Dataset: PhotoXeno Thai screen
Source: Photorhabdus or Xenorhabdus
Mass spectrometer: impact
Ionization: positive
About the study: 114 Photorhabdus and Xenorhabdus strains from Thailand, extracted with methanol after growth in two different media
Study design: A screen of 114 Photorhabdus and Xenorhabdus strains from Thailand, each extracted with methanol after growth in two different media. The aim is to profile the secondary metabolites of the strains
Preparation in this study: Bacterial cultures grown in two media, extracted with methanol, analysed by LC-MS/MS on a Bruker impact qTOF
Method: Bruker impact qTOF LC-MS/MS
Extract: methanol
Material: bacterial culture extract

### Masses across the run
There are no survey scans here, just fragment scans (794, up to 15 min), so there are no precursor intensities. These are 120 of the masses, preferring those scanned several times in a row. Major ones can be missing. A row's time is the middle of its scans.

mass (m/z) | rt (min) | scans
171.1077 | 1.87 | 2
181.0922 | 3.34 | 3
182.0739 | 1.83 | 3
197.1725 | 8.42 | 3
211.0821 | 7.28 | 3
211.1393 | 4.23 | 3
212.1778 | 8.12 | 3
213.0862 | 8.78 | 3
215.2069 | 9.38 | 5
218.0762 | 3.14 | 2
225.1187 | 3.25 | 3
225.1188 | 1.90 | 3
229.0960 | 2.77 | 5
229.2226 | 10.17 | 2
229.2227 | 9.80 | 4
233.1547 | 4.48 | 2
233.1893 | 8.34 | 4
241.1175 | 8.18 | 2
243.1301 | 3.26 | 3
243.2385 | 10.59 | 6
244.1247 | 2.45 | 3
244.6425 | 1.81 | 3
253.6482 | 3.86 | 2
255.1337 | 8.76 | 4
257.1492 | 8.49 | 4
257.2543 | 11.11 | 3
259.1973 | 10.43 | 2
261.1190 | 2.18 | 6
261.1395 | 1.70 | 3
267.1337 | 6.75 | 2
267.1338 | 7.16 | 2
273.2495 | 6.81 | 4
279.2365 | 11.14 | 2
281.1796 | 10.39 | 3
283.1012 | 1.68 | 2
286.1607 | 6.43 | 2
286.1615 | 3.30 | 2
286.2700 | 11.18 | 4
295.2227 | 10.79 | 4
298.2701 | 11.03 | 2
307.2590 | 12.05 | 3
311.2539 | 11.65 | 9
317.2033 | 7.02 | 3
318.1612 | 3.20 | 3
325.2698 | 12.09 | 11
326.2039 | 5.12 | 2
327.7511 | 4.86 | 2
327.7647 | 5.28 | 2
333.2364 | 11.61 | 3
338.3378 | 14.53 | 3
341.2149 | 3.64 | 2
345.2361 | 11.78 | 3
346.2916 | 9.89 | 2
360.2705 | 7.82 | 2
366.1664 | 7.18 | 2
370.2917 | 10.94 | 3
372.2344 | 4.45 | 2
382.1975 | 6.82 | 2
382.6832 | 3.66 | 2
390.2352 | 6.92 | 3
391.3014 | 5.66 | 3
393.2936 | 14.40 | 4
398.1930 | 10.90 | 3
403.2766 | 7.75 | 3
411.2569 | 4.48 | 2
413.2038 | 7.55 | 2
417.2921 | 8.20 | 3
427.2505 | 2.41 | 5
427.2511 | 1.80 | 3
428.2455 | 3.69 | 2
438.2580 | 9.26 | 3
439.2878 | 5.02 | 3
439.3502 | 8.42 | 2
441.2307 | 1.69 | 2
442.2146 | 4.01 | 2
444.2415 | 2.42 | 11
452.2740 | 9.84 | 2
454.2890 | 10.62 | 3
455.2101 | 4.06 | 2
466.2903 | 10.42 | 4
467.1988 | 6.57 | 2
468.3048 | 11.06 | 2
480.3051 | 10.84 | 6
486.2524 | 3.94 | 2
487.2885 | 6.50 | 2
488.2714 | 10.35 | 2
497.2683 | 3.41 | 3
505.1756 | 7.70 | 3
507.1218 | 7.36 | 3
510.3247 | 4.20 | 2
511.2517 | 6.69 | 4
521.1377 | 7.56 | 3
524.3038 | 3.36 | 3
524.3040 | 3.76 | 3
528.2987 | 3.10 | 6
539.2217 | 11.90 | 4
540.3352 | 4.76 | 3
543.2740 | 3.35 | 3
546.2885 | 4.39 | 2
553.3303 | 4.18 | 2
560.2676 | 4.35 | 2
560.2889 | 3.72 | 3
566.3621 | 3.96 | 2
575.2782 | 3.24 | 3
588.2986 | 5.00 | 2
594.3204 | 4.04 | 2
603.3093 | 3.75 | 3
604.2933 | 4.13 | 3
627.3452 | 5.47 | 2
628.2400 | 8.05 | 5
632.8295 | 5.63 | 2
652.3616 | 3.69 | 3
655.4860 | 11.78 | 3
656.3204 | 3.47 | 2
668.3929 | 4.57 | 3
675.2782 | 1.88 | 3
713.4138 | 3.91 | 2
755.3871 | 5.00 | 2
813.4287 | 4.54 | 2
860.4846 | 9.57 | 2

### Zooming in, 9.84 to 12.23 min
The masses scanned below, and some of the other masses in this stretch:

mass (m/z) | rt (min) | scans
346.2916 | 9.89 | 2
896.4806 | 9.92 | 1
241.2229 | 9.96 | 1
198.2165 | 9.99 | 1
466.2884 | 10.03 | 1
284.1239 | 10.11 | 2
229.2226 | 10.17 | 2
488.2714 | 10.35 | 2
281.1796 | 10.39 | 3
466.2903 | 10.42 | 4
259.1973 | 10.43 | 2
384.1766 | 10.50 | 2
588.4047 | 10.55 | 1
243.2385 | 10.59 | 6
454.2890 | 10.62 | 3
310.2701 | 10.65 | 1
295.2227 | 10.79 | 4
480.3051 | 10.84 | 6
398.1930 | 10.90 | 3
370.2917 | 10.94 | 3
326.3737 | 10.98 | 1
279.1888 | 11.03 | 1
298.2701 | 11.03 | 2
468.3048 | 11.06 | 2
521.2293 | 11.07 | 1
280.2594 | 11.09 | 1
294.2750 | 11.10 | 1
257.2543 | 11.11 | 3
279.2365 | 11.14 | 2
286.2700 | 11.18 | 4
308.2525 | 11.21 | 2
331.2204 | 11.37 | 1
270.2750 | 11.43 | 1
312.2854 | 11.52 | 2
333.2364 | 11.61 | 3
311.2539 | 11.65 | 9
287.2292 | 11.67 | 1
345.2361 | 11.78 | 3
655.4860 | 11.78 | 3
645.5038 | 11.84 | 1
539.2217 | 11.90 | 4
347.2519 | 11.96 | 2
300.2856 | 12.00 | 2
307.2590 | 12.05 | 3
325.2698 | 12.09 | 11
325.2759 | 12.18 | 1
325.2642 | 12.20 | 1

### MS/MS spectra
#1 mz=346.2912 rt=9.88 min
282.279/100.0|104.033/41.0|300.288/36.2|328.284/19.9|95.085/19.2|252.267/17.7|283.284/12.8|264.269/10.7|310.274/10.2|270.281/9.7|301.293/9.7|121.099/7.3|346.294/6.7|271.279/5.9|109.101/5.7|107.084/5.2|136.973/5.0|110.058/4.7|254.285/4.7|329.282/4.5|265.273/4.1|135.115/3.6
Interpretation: Level 4: C19H39NO4 | [M+H]+.
Peak formulas, by exact mass:
95.085 C7H11+
104.033 C3H6NO3+
107.084 C8H11+
109.101 C8H13+
110.058 C6H8NO+
121.099 C9H13+
252.267 C17H34N+ (loss of C2H6O4)
254.285 C17H36N+ (loss of C2H4O4)
264.269 C18H34N+
270.281 C17H36NO+ (loss of C2H4O3)
282.279 C18H36NO+ (loss of CH2O2 + H2O)
300.288 C18H38NO2+ (loss of CH2O2)
310.274 C19H36NO2+ (loss of 2 H2O)
328.284 C19H38NO3+ (loss of H2O)
346.294 precursor

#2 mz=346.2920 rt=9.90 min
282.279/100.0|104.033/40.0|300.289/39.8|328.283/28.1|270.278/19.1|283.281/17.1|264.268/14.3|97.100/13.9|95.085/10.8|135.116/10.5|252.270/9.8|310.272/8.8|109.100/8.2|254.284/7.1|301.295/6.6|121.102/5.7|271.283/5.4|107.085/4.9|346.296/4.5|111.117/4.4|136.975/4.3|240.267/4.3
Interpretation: Tentative composition C19H40NO4+. This scan alone may not settle the call.
Peak formulas, by exact mass:
95.085 C7H11+
97.100 C7H13+
104.033 C3H6NO3+
107.085 C8H11+
109.100 C8H13+
111.117 C8H15+
121.102 C9H13+
135.116 C10H15+
240.267 C16H34N+ (loss of C3H6O4)
252.270 C17H34N+ (loss of C2H6O4)
254.284 C17H36N+ (loss of C2H4O4)
264.268 C18H34N+
270.278 C17H36NO+ (loss of C2H4O3)
282.279 C18H36NO+ (loss of CH2O2 + H2O)
300.289 C18H38NO2+ (loss of CH2O2)
310.272 C19H36NO2+ (loss of 2 H2O)
328.283 C19H38NO3+ (loss of H2O)
346.296 precursor

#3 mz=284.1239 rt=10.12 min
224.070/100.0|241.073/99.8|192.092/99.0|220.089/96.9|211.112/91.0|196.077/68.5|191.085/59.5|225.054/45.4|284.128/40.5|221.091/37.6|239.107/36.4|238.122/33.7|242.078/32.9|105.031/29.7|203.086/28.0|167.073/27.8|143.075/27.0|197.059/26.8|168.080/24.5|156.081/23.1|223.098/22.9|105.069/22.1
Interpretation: Reads as calcium adduct ion (CaC11H25O4Na+).

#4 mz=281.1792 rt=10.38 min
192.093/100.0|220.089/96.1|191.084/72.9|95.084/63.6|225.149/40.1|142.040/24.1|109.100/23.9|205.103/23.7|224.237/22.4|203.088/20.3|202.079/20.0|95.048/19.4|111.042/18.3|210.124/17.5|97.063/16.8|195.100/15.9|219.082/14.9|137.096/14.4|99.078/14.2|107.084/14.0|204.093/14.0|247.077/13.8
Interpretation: No annotation.

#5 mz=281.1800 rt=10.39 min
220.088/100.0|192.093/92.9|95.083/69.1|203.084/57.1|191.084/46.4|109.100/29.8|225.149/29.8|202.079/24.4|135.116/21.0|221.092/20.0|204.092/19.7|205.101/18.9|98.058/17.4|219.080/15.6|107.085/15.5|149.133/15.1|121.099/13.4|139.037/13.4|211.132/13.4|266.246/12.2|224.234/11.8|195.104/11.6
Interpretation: Small ions: 149.133 C11H17+.

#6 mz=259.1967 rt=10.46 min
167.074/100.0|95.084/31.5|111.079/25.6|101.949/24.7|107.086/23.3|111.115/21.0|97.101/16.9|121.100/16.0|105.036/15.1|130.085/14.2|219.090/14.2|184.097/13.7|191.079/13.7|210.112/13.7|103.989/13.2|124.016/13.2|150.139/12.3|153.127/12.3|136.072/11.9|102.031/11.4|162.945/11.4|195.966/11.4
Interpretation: Small ions: 97.101 C7H13+.

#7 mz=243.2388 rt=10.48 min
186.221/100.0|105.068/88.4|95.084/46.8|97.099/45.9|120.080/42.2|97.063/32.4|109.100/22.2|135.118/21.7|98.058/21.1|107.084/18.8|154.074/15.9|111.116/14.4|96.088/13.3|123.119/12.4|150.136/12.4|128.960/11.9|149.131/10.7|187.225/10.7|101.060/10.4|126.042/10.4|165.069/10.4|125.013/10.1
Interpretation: Small ions: 97.099 C7H13+. Formula candidates: C14H31N2O+, score 0.17.

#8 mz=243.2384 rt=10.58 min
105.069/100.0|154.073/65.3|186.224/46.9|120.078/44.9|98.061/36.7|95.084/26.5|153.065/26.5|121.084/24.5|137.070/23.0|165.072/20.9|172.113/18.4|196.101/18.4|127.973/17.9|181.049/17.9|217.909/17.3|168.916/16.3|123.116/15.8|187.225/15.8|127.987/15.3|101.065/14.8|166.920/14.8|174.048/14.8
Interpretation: Not annotated.

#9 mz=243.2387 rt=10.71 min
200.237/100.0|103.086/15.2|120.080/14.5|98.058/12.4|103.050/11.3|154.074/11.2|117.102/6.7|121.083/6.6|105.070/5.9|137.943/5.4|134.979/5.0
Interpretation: Formula candidates: C14H31N2O+, score 0.12.

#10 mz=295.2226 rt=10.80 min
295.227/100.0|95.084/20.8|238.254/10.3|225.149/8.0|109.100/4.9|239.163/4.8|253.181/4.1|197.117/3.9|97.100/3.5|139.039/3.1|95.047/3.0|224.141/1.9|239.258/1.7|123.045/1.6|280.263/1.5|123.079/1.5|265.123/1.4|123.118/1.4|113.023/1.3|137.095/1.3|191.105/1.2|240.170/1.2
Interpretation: Likely formula C18H30O3 ([M+H]+, ion C18H31O3+). Likely class: Pyrans.
Peak formulas, by exact mass:
95.047 C6H7O+
95.084 C7H11+
97.100 C7H13+ (loss of C11H18O3)
109.100 C8H13+ (loss of C10H18O3)
113.023 C5H5O3+ (loss of C13H26)
123.079 C8H11O+ (loss of C10H20O2)
137.095 C9H13O+ (loss of C9H18O2)
139.039 C7H7O3+ (loss of C11H24)
197.117 C11H17O3+ (loss of C7H14)
225.149 C13H21O3+ (loss of C5H10)
239.163 C14H23O3+ (loss of C4H8)
253.181 C15H25O3+ (loss of C3H6)
295.227 precursor

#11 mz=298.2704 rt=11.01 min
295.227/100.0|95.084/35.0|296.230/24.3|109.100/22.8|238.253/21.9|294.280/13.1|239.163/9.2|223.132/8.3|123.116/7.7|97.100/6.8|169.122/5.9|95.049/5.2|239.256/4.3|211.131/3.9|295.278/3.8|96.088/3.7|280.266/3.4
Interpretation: Tentative composition C18H36NO2+. Some main peaks are unassigned, so the spectrum may be mixed.

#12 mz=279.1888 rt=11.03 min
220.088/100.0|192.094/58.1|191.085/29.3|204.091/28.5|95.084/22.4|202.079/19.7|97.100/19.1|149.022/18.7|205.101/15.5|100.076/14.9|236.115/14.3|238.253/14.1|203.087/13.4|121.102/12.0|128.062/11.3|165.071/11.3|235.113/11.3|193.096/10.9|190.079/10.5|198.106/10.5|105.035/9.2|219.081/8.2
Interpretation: Small ions: 121.102 C9H13+, 97.100 C7H13+.

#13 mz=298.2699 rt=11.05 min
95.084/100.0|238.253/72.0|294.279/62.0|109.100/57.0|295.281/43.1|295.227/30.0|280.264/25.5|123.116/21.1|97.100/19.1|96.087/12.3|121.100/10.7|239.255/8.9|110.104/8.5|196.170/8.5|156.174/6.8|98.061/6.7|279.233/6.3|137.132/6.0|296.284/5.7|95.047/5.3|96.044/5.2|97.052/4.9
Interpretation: Ion formula C18H36NO2+; adduct and structure open.
Ranked candidates for C18H35NO2 [M+H]+:
CC(=O)NCCCCCCCC=CCCCCCCCO (in silico) 0.12
C=CCCCCCCCCCCCC(O)C(C)NC(C)=O (in silico) 0.03
other 0.85
Peak formulas, by exact mass:
95.047 C6H7O+
95.084 C7H11+
96.044 C5H6NO+
97.100 C7H13+
98.061 C5H8NO+
109.100 C8H13+ (loss of C10H23NO2)
121.100 C9H13+
123.116 C9H15+ (loss of C9H21NO2)
137.132 C10H17+ (loss of C8H19NO2)
156.174 C10H22N+ (loss of C8H14O2)
196.170 C12H22NO+ (loss of C6H14O)
238.253 C16H32N+ (loss of C2H4O2)
280.264 C18H34NO+ (loss of H2O)

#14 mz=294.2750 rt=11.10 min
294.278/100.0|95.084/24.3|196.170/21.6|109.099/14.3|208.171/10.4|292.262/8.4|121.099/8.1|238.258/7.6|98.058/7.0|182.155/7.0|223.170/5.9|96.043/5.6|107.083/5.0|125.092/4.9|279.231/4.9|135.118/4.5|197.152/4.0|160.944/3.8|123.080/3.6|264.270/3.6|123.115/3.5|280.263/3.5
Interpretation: Formula candidates: C19H36NO+, score 0.38.

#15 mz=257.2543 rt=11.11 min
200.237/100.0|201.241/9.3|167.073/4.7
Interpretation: Formula candidates: C15H33N2O+, score 0.09.

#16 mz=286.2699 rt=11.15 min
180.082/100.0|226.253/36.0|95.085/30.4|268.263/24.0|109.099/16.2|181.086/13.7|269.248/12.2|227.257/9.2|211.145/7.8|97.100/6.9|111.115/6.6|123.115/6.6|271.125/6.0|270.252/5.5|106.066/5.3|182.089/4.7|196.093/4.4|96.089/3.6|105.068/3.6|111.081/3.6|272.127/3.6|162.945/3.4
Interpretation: Tentative composition C17H36NO2+.
Peak formulas, by exact mass:
95.085 C7H11+
97.100 C7H13+ (loss of C10H23NO2)
109.099 C8H13+
111.115 C8H15+ (loss of C9H21NO2)
123.115 C9H15+
226.253 C15H32N+ (loss of C2H4O2)
268.263 C17H34NO+ (loss of H2O)
269.248 C17H33O2+ (loss of NH3)

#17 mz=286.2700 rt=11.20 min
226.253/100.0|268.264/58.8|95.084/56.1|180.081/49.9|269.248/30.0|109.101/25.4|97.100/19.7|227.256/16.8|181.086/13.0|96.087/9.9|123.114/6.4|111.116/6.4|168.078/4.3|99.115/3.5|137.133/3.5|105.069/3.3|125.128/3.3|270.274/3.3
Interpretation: Tentative composition C17H36NO2+.
Peak formulas, by exact mass:
95.084 C7H11+
97.100 C7H13+ (loss of C10H23NO2)
109.101 C8H13+
111.116 C8H15+ (loss of C9H21NO2)
123.114 C9H15+
226.253 C15H32N+ (loss of C2H4O2)
268.264 C17H34NO+ (loss of H2O)
269.248 C17H33O2+ (loss of NH3)

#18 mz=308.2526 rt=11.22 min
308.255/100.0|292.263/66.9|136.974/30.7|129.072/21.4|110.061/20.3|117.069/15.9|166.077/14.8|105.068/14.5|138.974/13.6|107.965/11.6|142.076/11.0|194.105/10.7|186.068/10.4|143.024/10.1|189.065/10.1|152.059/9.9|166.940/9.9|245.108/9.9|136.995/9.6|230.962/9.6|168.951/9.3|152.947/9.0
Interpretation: Tentative composition C19H34NO2+. This scan alone may not settle the call.

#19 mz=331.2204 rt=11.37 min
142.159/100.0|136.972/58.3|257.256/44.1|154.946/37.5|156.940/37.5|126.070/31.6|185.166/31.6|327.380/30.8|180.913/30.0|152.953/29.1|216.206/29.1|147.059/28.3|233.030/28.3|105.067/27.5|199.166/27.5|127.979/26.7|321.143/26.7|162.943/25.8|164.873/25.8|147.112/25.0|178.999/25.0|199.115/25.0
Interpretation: Mass differences fit C6H10O4 to 185.166. Small ions: 142.159 C9H20N+.

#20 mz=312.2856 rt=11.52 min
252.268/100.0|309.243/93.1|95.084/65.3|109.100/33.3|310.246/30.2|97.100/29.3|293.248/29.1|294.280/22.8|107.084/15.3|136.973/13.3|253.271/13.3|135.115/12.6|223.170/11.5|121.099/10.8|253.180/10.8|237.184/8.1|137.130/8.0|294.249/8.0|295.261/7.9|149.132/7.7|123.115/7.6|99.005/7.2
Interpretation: Ion formula C19H38NO2+; adduct and structure open. This scan alone may not settle the call.
Peak formulas, by exact mass:
95.084 C7H11+
97.100 C7H13+
107.084 C8H11+
109.100 C8H13+
121.099 C9H13+
123.115 C9H15+ (loss of C10H23NO2)
135.115 C10H15+
137.130 C10H17+ (loss of C9H21NO2)
149.132 C11H17+
252.268 C17H34N+ (loss of C2H4O2)
294.280 C19H36NO+ (loss of H2O)
295.261 C19H35O2+ (loss of NH3)

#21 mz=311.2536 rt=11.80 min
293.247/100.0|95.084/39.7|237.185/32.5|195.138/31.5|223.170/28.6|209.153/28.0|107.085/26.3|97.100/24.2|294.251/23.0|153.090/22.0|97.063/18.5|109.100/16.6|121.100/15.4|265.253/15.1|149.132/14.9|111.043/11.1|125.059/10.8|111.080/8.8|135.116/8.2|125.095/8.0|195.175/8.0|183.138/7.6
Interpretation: Ion formula C19H35O3+; adduct and structure open.
Peak formulas, by exact mass:
95.084 C7H11+
97.063 C6H9O+
97.100 C7H13+
107.085 C8H11+
109.100 C8H13+
111.043 C6H7O2+
111.080 C7H11O+
121.100 C9H13+ (loss of C10H22O3)
125.059 C7H9O2+ (loss of C12H26O)
125.095 C8H13O+ (loss of C11H22O2)
135.116 C10H15+ (loss of C9H20O3)
149.132 C11H17+ (loss of C8H18O3)
153.090 C9H13O2+ (loss of C10H22O)
183.138 C11H19O2+ (loss of C8H16O)
195.138 C12H19O2+ (loss of C7H16O)
195.175 C13H23O+ (loss of C6H12O2)
209.153 C13H21O2+ (loss of C6H14O)
223.170 C14H23O2+ (loss of C5H12O)
237.185 C15H25O2+ (loss of C4H10O)
265.253 C18H33O+ (loss of CH2O2)
293.247 C19H33O2+ (loss of H2O)

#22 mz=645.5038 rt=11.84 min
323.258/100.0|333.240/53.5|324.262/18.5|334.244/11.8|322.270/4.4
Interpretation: Ion formula C40H69O6+; adduct and structure open. Likely class: Pyrans.
Peak formulas, by exact mass:
323.258 C20H35O3+
333.240 C21H33O3+

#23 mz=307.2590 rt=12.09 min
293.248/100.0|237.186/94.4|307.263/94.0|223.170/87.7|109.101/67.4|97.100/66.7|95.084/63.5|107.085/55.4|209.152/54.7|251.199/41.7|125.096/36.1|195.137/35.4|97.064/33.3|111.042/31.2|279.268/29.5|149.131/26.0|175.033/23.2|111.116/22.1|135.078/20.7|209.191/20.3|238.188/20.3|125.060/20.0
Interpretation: Tentative composition C20H35O2+.
Peak formulas, by exact mass:
95.084 C7H11+
97.064 C6H9O+
97.100 C7H13+
107.085 C8H11+
109.101 C8H13+ (loss of C12H22O2)
111.042 C6H7O2+ (loss of C14H28)
111.116 C8H15+ (loss of C12H20O2)
125.060 C7H9O2+ (loss of C13H26)
125.096 C8H13O+ (loss of C12H22O)
135.078 C9H11O+ (loss of C11H24O)
149.131 C11H17+ (loss of C9H18O2)
195.137 C12H19O2+ (loss of C8H16)
209.152 C13H21O2+ (loss of C7H14)
209.191 C14H25O+ (loss of C6H10O)
223.170 C14H23O2+ (loss of C6H12)
237.186 C15H25O2+ (loss of C5H10)
251.199 C16H27O2+ (loss of C4H8)
279.268 C19H35O+ (loss of CO)
293.248 C19H33O2+ (loss of CH2)
307.263 precursor

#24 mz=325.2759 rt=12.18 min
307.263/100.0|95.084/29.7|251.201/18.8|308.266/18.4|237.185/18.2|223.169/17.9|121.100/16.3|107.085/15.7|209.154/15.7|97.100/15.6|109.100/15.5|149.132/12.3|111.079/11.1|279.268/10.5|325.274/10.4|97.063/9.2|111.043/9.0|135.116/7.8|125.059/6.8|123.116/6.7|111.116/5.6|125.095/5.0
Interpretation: Mass differences fit H2O to 307.263, CH2O2 to 279.268. Small ions: 111.116 C8H15+, 97.100 C7H13+.

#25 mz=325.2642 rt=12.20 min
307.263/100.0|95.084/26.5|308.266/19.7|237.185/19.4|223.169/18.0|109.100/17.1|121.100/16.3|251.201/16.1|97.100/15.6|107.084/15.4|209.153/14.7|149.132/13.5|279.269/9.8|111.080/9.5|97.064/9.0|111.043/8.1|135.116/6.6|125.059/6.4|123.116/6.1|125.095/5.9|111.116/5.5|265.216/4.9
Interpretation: Small ions: 111.116 C8H15+, 97.100 C7H13+.

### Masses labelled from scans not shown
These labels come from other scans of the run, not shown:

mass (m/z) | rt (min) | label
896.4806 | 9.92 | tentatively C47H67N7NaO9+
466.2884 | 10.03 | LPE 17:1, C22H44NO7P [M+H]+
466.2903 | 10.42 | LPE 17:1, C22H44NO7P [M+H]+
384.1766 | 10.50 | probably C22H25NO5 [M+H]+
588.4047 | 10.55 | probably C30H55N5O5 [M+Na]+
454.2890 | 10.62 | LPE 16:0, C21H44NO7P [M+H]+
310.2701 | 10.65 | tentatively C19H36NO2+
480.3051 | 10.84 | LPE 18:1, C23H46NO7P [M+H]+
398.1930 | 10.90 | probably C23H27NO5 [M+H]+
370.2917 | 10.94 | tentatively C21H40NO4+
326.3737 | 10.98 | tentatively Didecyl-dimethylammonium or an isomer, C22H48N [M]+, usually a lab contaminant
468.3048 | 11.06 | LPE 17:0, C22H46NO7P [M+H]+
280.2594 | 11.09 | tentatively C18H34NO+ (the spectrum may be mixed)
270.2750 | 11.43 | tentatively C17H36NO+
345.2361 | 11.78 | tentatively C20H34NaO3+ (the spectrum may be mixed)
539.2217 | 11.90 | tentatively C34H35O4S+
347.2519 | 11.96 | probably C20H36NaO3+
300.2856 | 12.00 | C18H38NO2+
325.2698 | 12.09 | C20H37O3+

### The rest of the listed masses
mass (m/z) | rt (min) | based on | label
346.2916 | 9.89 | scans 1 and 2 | probably C19H39NO4 [M+H]+
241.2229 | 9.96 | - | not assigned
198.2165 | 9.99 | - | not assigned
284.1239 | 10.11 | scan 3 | probably a calcium adduct ion
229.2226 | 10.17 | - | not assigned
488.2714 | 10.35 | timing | probably [M+Na]+ of the molecule that gives 466.2903 (LPE 17:1)
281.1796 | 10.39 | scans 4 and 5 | not assigned
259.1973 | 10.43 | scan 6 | not assigned
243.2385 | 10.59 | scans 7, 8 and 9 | not assigned
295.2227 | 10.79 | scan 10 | probably C18H30O3 [M+H]+
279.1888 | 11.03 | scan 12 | not assigned
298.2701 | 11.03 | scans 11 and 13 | tentatively C18H36NO2+ (the spectrum may be mixed)
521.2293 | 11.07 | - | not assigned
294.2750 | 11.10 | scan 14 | not assigned
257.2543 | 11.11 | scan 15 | not assigned
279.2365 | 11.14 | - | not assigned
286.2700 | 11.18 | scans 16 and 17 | tentatively C17H36NO2+
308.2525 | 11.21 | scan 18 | tentatively C19H34NO2+
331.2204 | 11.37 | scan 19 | not assigned
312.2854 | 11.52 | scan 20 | probably C19H38NO2+
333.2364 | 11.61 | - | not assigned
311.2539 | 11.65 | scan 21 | C19H35O3+
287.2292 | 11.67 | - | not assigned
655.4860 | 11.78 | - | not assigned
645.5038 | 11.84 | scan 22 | C40H69O6+
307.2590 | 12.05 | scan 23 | tentatively C20H35O2+
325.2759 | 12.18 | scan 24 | not assigned
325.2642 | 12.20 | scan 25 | not assigned

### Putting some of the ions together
- At 10.42 min, 2 masses probably come from one molecule, LPE 17:1 (C22H44NO7P): 466.2903 [M+H]+ and 488.2714 [M+Na]+.